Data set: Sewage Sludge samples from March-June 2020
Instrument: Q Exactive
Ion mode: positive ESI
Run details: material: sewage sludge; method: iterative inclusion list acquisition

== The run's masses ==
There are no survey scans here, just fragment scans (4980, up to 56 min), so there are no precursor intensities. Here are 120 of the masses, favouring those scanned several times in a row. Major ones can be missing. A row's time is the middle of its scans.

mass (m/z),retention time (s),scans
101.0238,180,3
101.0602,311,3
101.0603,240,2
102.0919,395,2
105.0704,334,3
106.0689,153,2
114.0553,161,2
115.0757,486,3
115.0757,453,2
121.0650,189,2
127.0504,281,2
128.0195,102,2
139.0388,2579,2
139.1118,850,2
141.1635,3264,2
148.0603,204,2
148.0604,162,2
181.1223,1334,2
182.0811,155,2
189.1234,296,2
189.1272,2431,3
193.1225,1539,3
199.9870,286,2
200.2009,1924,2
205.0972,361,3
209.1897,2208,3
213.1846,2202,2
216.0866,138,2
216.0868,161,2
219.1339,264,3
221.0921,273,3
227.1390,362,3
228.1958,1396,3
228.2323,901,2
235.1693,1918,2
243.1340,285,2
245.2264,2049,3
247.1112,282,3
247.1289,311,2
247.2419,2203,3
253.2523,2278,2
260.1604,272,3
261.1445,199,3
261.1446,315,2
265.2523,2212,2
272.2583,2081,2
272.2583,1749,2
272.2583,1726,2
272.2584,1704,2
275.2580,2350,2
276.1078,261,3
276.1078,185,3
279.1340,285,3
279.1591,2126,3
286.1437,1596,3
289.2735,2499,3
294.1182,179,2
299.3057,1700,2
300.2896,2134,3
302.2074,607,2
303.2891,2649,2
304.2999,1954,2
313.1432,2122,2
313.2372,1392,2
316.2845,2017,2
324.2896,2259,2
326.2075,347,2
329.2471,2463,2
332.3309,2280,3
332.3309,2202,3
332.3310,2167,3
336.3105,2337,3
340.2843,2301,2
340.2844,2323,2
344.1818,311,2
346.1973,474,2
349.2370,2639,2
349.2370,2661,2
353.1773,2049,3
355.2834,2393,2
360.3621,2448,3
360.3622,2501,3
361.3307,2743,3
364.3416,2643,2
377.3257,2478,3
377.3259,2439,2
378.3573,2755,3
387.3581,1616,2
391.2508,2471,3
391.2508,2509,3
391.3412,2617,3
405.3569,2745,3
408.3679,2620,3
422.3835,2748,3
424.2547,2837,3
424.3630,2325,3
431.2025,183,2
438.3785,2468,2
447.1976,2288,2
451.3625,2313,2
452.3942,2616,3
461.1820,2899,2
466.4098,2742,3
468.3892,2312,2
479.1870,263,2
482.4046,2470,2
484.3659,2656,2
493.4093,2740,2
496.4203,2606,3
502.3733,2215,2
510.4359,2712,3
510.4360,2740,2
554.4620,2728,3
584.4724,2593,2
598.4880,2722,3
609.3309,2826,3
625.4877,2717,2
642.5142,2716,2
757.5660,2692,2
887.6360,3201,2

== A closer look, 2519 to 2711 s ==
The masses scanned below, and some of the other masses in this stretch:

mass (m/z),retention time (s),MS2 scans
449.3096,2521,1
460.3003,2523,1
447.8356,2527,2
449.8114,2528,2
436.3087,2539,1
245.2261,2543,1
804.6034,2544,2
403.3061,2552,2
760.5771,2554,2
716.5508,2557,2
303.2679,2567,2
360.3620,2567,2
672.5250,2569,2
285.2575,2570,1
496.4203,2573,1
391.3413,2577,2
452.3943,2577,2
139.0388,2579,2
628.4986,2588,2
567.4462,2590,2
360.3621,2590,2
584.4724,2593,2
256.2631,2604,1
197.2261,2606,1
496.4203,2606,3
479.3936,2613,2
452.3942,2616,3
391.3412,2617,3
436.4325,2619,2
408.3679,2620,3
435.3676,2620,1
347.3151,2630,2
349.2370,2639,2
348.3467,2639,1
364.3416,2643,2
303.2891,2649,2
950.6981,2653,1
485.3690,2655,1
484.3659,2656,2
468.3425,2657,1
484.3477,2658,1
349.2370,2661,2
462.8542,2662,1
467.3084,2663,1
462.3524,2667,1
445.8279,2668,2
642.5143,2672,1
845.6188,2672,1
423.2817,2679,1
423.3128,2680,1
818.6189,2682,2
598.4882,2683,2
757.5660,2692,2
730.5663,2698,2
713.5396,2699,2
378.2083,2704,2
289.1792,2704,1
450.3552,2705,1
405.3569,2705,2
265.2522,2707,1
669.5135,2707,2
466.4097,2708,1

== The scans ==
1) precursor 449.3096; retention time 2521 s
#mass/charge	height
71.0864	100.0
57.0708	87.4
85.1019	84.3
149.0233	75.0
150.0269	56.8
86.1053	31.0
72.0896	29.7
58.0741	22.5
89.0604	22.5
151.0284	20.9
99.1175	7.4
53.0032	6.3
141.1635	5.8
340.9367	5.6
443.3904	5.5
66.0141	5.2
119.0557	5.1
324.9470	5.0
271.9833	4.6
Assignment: Low-mass fragments fit 99.1175 C7H15+, 89.0604 C4H9O2+, 85.1019 C6H13+. Commonly read as 89.0604 (polyethylene glycol unit), though other structures fit.

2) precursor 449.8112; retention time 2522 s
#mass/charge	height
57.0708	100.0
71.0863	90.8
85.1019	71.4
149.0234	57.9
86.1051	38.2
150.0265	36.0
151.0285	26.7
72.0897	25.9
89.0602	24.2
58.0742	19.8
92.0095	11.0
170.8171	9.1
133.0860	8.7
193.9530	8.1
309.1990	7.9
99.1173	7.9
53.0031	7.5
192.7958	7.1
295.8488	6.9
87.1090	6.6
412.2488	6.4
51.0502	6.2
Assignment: Low-mass fragments fit 133.0860 C6H13O3+, 99.1173 C7H15+, 89.0602 C4H9O2+, 85.1019 C6H13+, 71.0863 C5H11+. Commonly read as 89.0602 (polyethylene glycol unit), though other structures fit.

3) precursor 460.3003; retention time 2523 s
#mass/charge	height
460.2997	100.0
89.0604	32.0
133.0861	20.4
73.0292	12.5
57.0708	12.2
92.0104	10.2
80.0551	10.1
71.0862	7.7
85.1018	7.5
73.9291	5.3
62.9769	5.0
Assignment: Low-mass fragments fit 133.0861 C6H13O3+, 89.0604 C4H9O2+, 85.1018 C6H13+, 73.0292 C3H5O2+, 71.0862 C5H11+. Commonly read as 133.0861 (polyethylene glycol unit), 89.0604 (polyethylene glycol unit), though other structures fit.

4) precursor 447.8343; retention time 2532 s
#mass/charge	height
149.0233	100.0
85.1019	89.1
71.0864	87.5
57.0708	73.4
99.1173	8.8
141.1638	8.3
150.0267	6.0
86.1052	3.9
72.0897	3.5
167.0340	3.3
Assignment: Low-mass fragments fit 99.1173 C7H15+, 85.1019 C6H13+.

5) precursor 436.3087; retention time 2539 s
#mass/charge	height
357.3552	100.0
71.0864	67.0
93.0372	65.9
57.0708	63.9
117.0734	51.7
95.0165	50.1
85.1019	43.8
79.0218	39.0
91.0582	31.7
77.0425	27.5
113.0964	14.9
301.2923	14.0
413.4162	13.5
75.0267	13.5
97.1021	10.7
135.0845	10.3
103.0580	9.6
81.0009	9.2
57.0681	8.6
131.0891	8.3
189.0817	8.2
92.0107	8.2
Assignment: Low-mass fragments fit 113.0964 C7H13O+, 85.1019 C6H13+.

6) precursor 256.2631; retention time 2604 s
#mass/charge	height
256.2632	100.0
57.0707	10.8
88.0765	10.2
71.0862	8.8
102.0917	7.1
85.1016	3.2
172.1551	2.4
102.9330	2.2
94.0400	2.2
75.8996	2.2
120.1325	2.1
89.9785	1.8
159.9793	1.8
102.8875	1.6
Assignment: Ion C16H34NO+, likely [M+H]+ of C16H33NO; structure open.
Structure candidates, most likely first:
  4-Dodecylmorpholine, CCCCCCCCCCCCN1CCOCC1 as [M+H]+ (10%)
  Lauryldiethanolamine, CCCCCCCCCCCCN(CCO)CCO as [M+H-H2O]+ (6%)
  Palmitamide, CCCCCCCCCCCCCCCC(N)=O as [M+H]+ (5%)
  other (79%)
Peak formulas, by exact mass:
  256.2632 C16H34NO+ precursor
  102.0917 C5H12NO+
  88.0765 C4H10NO+
  85.1016 C6H13+
  71.0862 C5H11+
  57.0707 C4H9+

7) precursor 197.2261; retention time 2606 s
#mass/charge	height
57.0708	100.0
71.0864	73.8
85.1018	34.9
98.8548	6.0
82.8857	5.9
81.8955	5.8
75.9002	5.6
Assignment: Ion formula C14H29+; adduct and structure open.
Structure candidates for C14H30O [M+H-H2O]+, most likely first:
  tetradecan-1-ol, CCCCCCCCCCCCCCO (25%)
  other (75%)
Peak formulas, by exact mass:
  85.1018 C6H13+
  71.0864 C5H11+
  57.0708 C4H9+

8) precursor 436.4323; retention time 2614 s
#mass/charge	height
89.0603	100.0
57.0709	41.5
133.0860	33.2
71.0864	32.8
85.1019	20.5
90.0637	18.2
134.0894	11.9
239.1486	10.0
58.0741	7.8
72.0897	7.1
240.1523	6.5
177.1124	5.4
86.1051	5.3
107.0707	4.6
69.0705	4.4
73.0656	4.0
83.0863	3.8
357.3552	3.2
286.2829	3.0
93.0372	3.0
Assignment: Low-mass fragments fit 133.0860 C6H13O3+, 89.0603 C4H9O2+, 85.1019 C6H13+. Commonly read as 133.0860 (polyethylene glycol unit), 89.0603 (polyethylene glycol unit), though other structures fit.

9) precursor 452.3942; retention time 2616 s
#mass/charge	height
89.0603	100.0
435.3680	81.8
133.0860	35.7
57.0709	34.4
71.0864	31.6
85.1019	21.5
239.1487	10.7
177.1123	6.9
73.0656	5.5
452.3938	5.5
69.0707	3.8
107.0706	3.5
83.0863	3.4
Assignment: Tentatively CCCCCCCCCCCCCCOCCOCCOCCOCCOCCO or a related isomer (C24H50O6, [M+NH4]+). Class: Organooxygen compounds.
Peak formulas, by exact mass:
  452.3938 C24H54NO6+ precursor
  85.1019 C6H13+
  73.0656 C4H9O+
  71.0864 C5H11+
  57.0709 C4H9+

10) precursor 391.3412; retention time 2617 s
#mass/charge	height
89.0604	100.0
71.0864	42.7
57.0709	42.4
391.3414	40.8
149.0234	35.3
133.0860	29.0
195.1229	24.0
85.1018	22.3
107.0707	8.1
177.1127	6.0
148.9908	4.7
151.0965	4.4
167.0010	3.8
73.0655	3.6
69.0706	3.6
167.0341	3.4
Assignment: Ion formula C22H47O5+; adduct and structure open. Class: Organooxygen compounds.
Peak formulas, by exact mass:
  391.3414 C22H47O5+ precursor
  195.1229 C8H19O5+
  151.0965 C6H15O4+
  107.0707 C4H11O3+
  85.1018 C6H13+
  71.0864 C5H11+
  57.0709 C4H9+

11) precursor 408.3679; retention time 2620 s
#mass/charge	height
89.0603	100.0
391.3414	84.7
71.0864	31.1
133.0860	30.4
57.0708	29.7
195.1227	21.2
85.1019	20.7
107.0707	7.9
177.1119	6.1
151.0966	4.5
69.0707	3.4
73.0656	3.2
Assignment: Tentatively 2-[2-[2-(2-tetradecoxyethoxy)ethoxy]ethoxy]ethanol, CCCCCCCCCCCCCCOCCOCCOCCOCCO or a related isomer (C22H46O5, [M+NH4]+). Class: Organooxygen compounds.
Peak formulas, by exact mass:
  195.1227 C8H19O5+
  151.0966 C6H15O4+
  107.0707 C4H11O3+
  85.1019 C6H13+
  71.0864 C5H11+
  57.0708 C4H9+

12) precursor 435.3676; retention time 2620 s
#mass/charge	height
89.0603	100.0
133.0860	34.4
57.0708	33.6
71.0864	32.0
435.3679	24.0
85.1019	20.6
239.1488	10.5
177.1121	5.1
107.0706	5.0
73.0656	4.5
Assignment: Comes out with scan 9, and together they fit one molecule, C24H50O6, as [M+NH4]+ there and [M+H]+ here. Tentatively CCCCCCCCCCCCCCOCCOCCOCCOCCOCCO or a related isomer (C24H50O6, [M+H]+). Class: Organooxygen compounds.
Peak formulas, by exact mass:
  435.3679 C24H51O6+ precursor
  107.0706 C4H11O3+
  85.1019 C6H13+
  73.0656 C4H9O+
  71.0864 C5H11+
  57.0708 C4H9+

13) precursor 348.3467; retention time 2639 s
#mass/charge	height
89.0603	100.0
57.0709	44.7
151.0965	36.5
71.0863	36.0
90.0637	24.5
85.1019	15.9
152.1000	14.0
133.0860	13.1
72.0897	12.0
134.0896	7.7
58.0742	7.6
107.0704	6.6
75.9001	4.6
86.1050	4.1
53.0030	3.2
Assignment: Low-mass fragments fit 133.0860 C6H13O3+, 107.0704 C4H11O3+, 89.0603 C4H9O2+, 85.1019 C6H13+, 71.0863 C5H11+. Commonly read as 89.0603 (polyethylene glycol unit), though other structures fit.

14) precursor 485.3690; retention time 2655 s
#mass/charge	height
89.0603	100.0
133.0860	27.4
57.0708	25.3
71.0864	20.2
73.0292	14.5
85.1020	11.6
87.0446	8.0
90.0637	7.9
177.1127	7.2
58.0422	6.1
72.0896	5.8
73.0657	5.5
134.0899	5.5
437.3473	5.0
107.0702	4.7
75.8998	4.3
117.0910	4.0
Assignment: Tentative composition C25H49N4O5+. This spectrum alone may not be enough to confirm it.
Structure candidates for C25H48N4O5 [M+H]+, most likely first:
  COC(=O)CCCCCNC(=O)CCCCCNC(=O)CCCCCNC(=O)CCCCCN (in silico) (13%)
  other (87%)
Peak formulas, by exact mass:
  117.0910 C6H13O2+
  107.0702 C4H11O3+
  87.0446 C4H7O2+
  85.1020 C6H13+
  73.0657 C4H9O+
  73.0292 C3H5O2+
  71.0864 C5H11+
  57.0708 C4H9+

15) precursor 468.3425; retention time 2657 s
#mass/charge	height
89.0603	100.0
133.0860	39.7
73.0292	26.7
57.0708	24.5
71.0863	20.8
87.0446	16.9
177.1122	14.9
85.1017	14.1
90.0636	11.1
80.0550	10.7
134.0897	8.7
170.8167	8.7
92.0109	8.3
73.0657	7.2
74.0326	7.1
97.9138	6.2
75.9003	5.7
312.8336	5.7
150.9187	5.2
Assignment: Formula candidates: C25H46N3O5+, score 0.17. Low-mass fragments fit 133.0860 C6H13O3+, 89.0603 C4H9O2+, 87.0446 C4H7O2+, 85.1017 C6H13+, 73.0292 C3H5O2+, 71.0863 C5H11+. Commonly read as 133.0860 (polyethylene glycol unit), 89.0603 (polyethylene glycol unit), though other structures fit.

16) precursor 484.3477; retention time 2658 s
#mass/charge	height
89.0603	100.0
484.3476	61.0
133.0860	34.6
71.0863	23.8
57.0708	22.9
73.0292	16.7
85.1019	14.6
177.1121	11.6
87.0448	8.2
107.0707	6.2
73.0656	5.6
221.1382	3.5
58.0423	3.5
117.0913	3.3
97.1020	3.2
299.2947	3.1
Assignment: Formula candidates: C23H50NO9+, score 0.54. Assuming C23H50NO9+: fragment formulas: 177.1121 C8H17O4+, 133.0860 C6H13O3+, 107.0707 C4H11O3+, 89.0603 C4H9O2+, 87.0448 C4H7O2+, 85.1019 C6H13+, 73.0656 C4H9O+, 73.0292 C3H5O2+, 71.0863 C5H11+, 57.0708 C4H9+.

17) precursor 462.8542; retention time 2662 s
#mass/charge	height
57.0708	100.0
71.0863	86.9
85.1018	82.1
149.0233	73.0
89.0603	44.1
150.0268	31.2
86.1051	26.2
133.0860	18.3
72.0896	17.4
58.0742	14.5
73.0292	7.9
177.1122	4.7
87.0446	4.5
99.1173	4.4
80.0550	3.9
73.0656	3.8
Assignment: Low-mass fragments fit 133.0860 C6H13O3+, 89.0603 C4H9O2+, 85.1018 C6H13+. Commonly read as 133.0860 (polyethylene glycol unit), 89.0603 (polyethylene glycol unit), though other structures fit.

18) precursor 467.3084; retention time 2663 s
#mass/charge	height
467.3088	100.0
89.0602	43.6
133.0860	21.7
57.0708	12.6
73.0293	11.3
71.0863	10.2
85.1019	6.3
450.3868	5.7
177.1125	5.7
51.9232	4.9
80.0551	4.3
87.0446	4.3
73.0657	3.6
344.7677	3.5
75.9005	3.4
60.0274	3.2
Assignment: Low-mass fragments fit 133.0860 C6H13O3+, 89.0602 C4H9O2+, 87.0446 C4H7O2+, 85.1019 C6H13+. Commonly read as 133.0860 (polyethylene glycol unit), 89.0602 (polyethylene glycol unit), though other structures fit.

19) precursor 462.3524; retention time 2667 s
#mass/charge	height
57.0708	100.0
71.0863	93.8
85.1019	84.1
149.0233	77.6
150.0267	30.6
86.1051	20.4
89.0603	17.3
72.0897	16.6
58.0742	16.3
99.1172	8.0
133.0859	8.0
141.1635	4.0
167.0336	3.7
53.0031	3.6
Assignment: Low-mass fragments fit 99.1172 C7H15+, 89.0603 C4H9O2+, 85.1019 C6H13+. Commonly read as 89.0603 (polyethylene glycol unit), though other structures fit.

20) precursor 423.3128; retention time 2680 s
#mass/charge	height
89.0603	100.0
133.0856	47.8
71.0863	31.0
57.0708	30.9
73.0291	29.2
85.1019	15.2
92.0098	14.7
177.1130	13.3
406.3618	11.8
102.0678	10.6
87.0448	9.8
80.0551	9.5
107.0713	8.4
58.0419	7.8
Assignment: Low-mass fragments fit 89.0603 C4H9O2+, 87.0448 C4H7O2+, 85.1019 C6H13+, 73.0291 C3H5O2+. Commonly read as 89.0603 (polyethylene glycol unit), though other structures fit.

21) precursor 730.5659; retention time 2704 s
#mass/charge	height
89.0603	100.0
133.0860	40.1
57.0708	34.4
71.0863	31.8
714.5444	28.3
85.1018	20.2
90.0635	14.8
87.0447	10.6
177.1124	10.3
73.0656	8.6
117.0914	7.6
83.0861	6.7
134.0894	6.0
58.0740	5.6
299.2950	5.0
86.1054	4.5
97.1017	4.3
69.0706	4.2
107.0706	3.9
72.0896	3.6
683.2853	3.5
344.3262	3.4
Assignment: Tentatively CCCCCCCCCCCCCCCOCCOCCOCCOCCOCCOCCOCCOCCOCCOCCOCCO or a related isomer (C37H76O12, [M+NH4]+). Class: Organooxygen compounds.
Peak formulas, by exact mass:
  299.2950 C19H39O2+
  177.1124 C8H17O4+
  133.0860 C6H13O3+
  117.0914 C6H13O2+
  97.1017 C7H13+
  89.0603 C4H9O2+
  87.0447 C4H7O2+
  85.1018 C6H13+
  83.0861 C6H11+
  73.0656 C4H9O+
  71.0863 C5H11+
  69.0706 C5H9+
  57.0708 C4H9+

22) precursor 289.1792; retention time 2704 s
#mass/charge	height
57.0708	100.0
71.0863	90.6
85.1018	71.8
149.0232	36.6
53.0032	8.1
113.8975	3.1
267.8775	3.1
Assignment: Low-mass fragments fit 85.1018 C6H13+, 71.0863 C5H11+.

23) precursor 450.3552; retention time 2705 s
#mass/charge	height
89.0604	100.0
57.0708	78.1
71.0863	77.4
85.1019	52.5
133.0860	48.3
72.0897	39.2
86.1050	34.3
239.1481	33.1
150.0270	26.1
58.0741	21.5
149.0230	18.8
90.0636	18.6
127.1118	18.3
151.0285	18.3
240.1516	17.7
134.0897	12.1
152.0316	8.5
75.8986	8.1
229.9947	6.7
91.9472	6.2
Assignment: Low-mass fragments fit 133.0860 C6H13O3+, 127.1118 C8H15O+, 89.0604 C4H9O2+, 85.1019 C6H13+, 71.0863 C5H11+. Commonly read as 133.0860 (polyethylene glycol unit), 89.0604 (polyethylene glycol unit), though other structures fit.

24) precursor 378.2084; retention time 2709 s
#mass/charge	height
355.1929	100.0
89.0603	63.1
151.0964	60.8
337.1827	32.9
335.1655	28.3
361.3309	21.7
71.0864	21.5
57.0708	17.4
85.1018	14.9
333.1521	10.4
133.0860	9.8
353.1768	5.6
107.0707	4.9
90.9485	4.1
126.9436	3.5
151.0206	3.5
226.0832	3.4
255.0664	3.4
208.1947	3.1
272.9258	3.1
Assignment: Mass differences fit C2H7N to 333.1521. Low-mass fragments fit 133.0860 C6H13O3+, 89.0603 C4H9O2+, 85.1018 C6H13+. Commonly read as 89.0603 (polyethylene glycol unit), though other structures fit.

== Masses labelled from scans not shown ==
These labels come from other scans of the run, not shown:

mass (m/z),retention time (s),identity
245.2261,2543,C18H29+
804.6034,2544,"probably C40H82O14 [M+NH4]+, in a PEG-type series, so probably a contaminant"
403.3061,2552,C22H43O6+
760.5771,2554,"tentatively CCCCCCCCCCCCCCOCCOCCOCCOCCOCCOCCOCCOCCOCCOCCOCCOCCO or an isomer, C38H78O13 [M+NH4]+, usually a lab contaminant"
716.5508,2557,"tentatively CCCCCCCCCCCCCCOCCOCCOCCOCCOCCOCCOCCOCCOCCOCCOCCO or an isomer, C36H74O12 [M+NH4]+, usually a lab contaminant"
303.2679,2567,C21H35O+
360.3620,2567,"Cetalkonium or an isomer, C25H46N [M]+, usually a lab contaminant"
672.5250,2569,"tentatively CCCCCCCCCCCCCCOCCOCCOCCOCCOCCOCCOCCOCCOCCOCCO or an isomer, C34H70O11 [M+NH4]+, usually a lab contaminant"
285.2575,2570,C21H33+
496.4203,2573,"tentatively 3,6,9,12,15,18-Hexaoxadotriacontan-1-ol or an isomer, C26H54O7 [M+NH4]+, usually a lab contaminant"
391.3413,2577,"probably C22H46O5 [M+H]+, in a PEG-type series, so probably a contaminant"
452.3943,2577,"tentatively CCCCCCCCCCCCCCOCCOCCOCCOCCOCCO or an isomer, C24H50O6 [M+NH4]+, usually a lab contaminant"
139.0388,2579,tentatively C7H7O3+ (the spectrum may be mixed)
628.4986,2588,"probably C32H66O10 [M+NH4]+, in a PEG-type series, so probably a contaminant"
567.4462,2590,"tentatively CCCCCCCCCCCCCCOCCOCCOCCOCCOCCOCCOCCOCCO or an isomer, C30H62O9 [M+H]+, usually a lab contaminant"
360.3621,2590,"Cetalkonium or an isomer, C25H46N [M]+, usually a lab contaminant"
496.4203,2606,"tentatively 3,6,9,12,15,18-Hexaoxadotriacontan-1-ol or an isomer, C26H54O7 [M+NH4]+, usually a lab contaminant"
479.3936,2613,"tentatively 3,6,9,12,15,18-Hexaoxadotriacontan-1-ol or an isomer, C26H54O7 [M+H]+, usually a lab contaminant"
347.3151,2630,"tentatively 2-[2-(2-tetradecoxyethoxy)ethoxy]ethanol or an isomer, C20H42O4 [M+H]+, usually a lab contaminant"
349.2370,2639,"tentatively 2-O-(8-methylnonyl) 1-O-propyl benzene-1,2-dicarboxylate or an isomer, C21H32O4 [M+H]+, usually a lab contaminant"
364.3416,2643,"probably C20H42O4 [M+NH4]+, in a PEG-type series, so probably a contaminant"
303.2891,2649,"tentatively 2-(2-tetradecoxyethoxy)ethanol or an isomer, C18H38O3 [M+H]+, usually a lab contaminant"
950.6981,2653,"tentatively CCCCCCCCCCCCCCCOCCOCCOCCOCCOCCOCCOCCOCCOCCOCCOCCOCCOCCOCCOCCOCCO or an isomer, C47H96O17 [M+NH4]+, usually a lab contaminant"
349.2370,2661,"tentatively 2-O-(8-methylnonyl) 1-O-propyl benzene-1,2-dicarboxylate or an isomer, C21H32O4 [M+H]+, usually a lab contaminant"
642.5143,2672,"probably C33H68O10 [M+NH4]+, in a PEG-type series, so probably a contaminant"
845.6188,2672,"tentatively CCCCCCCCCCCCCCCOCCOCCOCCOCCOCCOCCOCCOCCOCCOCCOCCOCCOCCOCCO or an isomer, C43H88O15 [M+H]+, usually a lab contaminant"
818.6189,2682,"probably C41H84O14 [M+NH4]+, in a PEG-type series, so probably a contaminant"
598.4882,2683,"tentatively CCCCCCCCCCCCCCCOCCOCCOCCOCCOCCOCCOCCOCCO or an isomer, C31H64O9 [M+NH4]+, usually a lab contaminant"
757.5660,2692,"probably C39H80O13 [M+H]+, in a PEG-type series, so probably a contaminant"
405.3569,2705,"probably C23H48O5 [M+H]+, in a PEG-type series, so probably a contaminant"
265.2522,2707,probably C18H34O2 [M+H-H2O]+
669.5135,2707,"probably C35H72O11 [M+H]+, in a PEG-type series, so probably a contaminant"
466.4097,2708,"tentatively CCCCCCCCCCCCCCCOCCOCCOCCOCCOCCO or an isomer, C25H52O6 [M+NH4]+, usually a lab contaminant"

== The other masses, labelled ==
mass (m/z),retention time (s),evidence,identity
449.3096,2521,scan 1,unknown
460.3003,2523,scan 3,unknown
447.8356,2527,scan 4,unknown
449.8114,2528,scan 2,unknown
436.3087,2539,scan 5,unknown
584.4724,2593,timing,"probably [M+NH4]+ of the molecule that gives 567.4462 (tentatively CCCCCCCCCCCCCCOCCOCCOCCOCCOCCOCCOCCOCCO or an isomer), usually a lab contaminant"
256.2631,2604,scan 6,probably C16H33NO [M+H]+
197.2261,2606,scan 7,C14H29+
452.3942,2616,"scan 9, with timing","probably [M+NH4]+ of the molecule that gives 435.3676 (tentatively CCCCCCCCCCCCCCOCCOCCOCCOCCOCCO or an isomer), usually a lab contaminant"
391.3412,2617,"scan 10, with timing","probably [M+H]+ of the molecule that gives 408.3679 (C22H46O5), usually a lab contaminant"
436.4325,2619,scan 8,unknown
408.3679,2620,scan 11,"tentatively 2-[2-[2-(2-tetradecoxyethoxy)ethoxy]ethoxy]ethanol or an isomer, C22H46O5 [M+NH4]+, usually a lab contaminant"
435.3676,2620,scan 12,"tentatively CCCCCCCCCCCCCCOCCOCCOCCOCCOCCO or an isomer, C24H50O6 [M+H]+, usually a lab contaminant"
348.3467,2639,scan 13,unknown
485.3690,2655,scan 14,tentatively C25H49N4O5+
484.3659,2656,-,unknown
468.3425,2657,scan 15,unknown
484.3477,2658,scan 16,unknown
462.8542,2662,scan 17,unknown
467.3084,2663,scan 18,unknown
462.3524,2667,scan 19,unknown
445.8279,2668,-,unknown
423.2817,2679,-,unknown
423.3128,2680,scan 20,unknown
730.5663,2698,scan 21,"tentatively CCCCCCCCCCCCCCCOCCOCCOCCOCCOCCOCCOCCOCCOCCOCCOCCO or an isomer, C37H76O12 [M+NH4]+, usually a lab contaminant"
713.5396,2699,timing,"probably [M+H]+ of the molecule that gives 730.5663 (C37H76O12), usually a lab contaminant"
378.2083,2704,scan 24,unknown
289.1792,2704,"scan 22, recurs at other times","unknown (perhaps background, or a peak's tail)"
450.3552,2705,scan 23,unknown

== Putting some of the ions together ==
- At 2590 s, 2 masses probably come from one molecule, tentatively CCCCCCCCCCCCCCOCCOCCOCCOCCOCCOCCOCCOCCO or an isomer (C30H62O9), usually a lab contaminant: 567.4462 [M+H]+ and 584.4724 [M+NH4]+.
- At 2620 s, 2 masses probably come from one molecule, tentatively 2-[2-[2-(2-tetradecoxyethoxy)ethoxy]ethoxy]ethanol or an isomer (C22H46O5), usually a lab contaminant: 408.3679 [M+NH4]+ and 391.3412 [M+H]+.
- At 2620 s, 2 masses probably come from one molecule, tentatively CCCCCCCCCCCCCCOCCOCCOCCOCCOCCO or an isomer (C24H50O6), usually a lab contaminant: 435.3676 [M+H]+ and 452.3942 [M+NH4]+.
- At 2698 s, 2 masses probably come from one molecule, tentatively CCCCCCCCCCCCCCCOCCOCCOCCOCCOCCOCCOCCOCCOCCOCCOCCO or an isomer (C37H76O12), usually a lab contaminant: 730.5663 [M+NH4]+ and 713.5396 [M+H]+.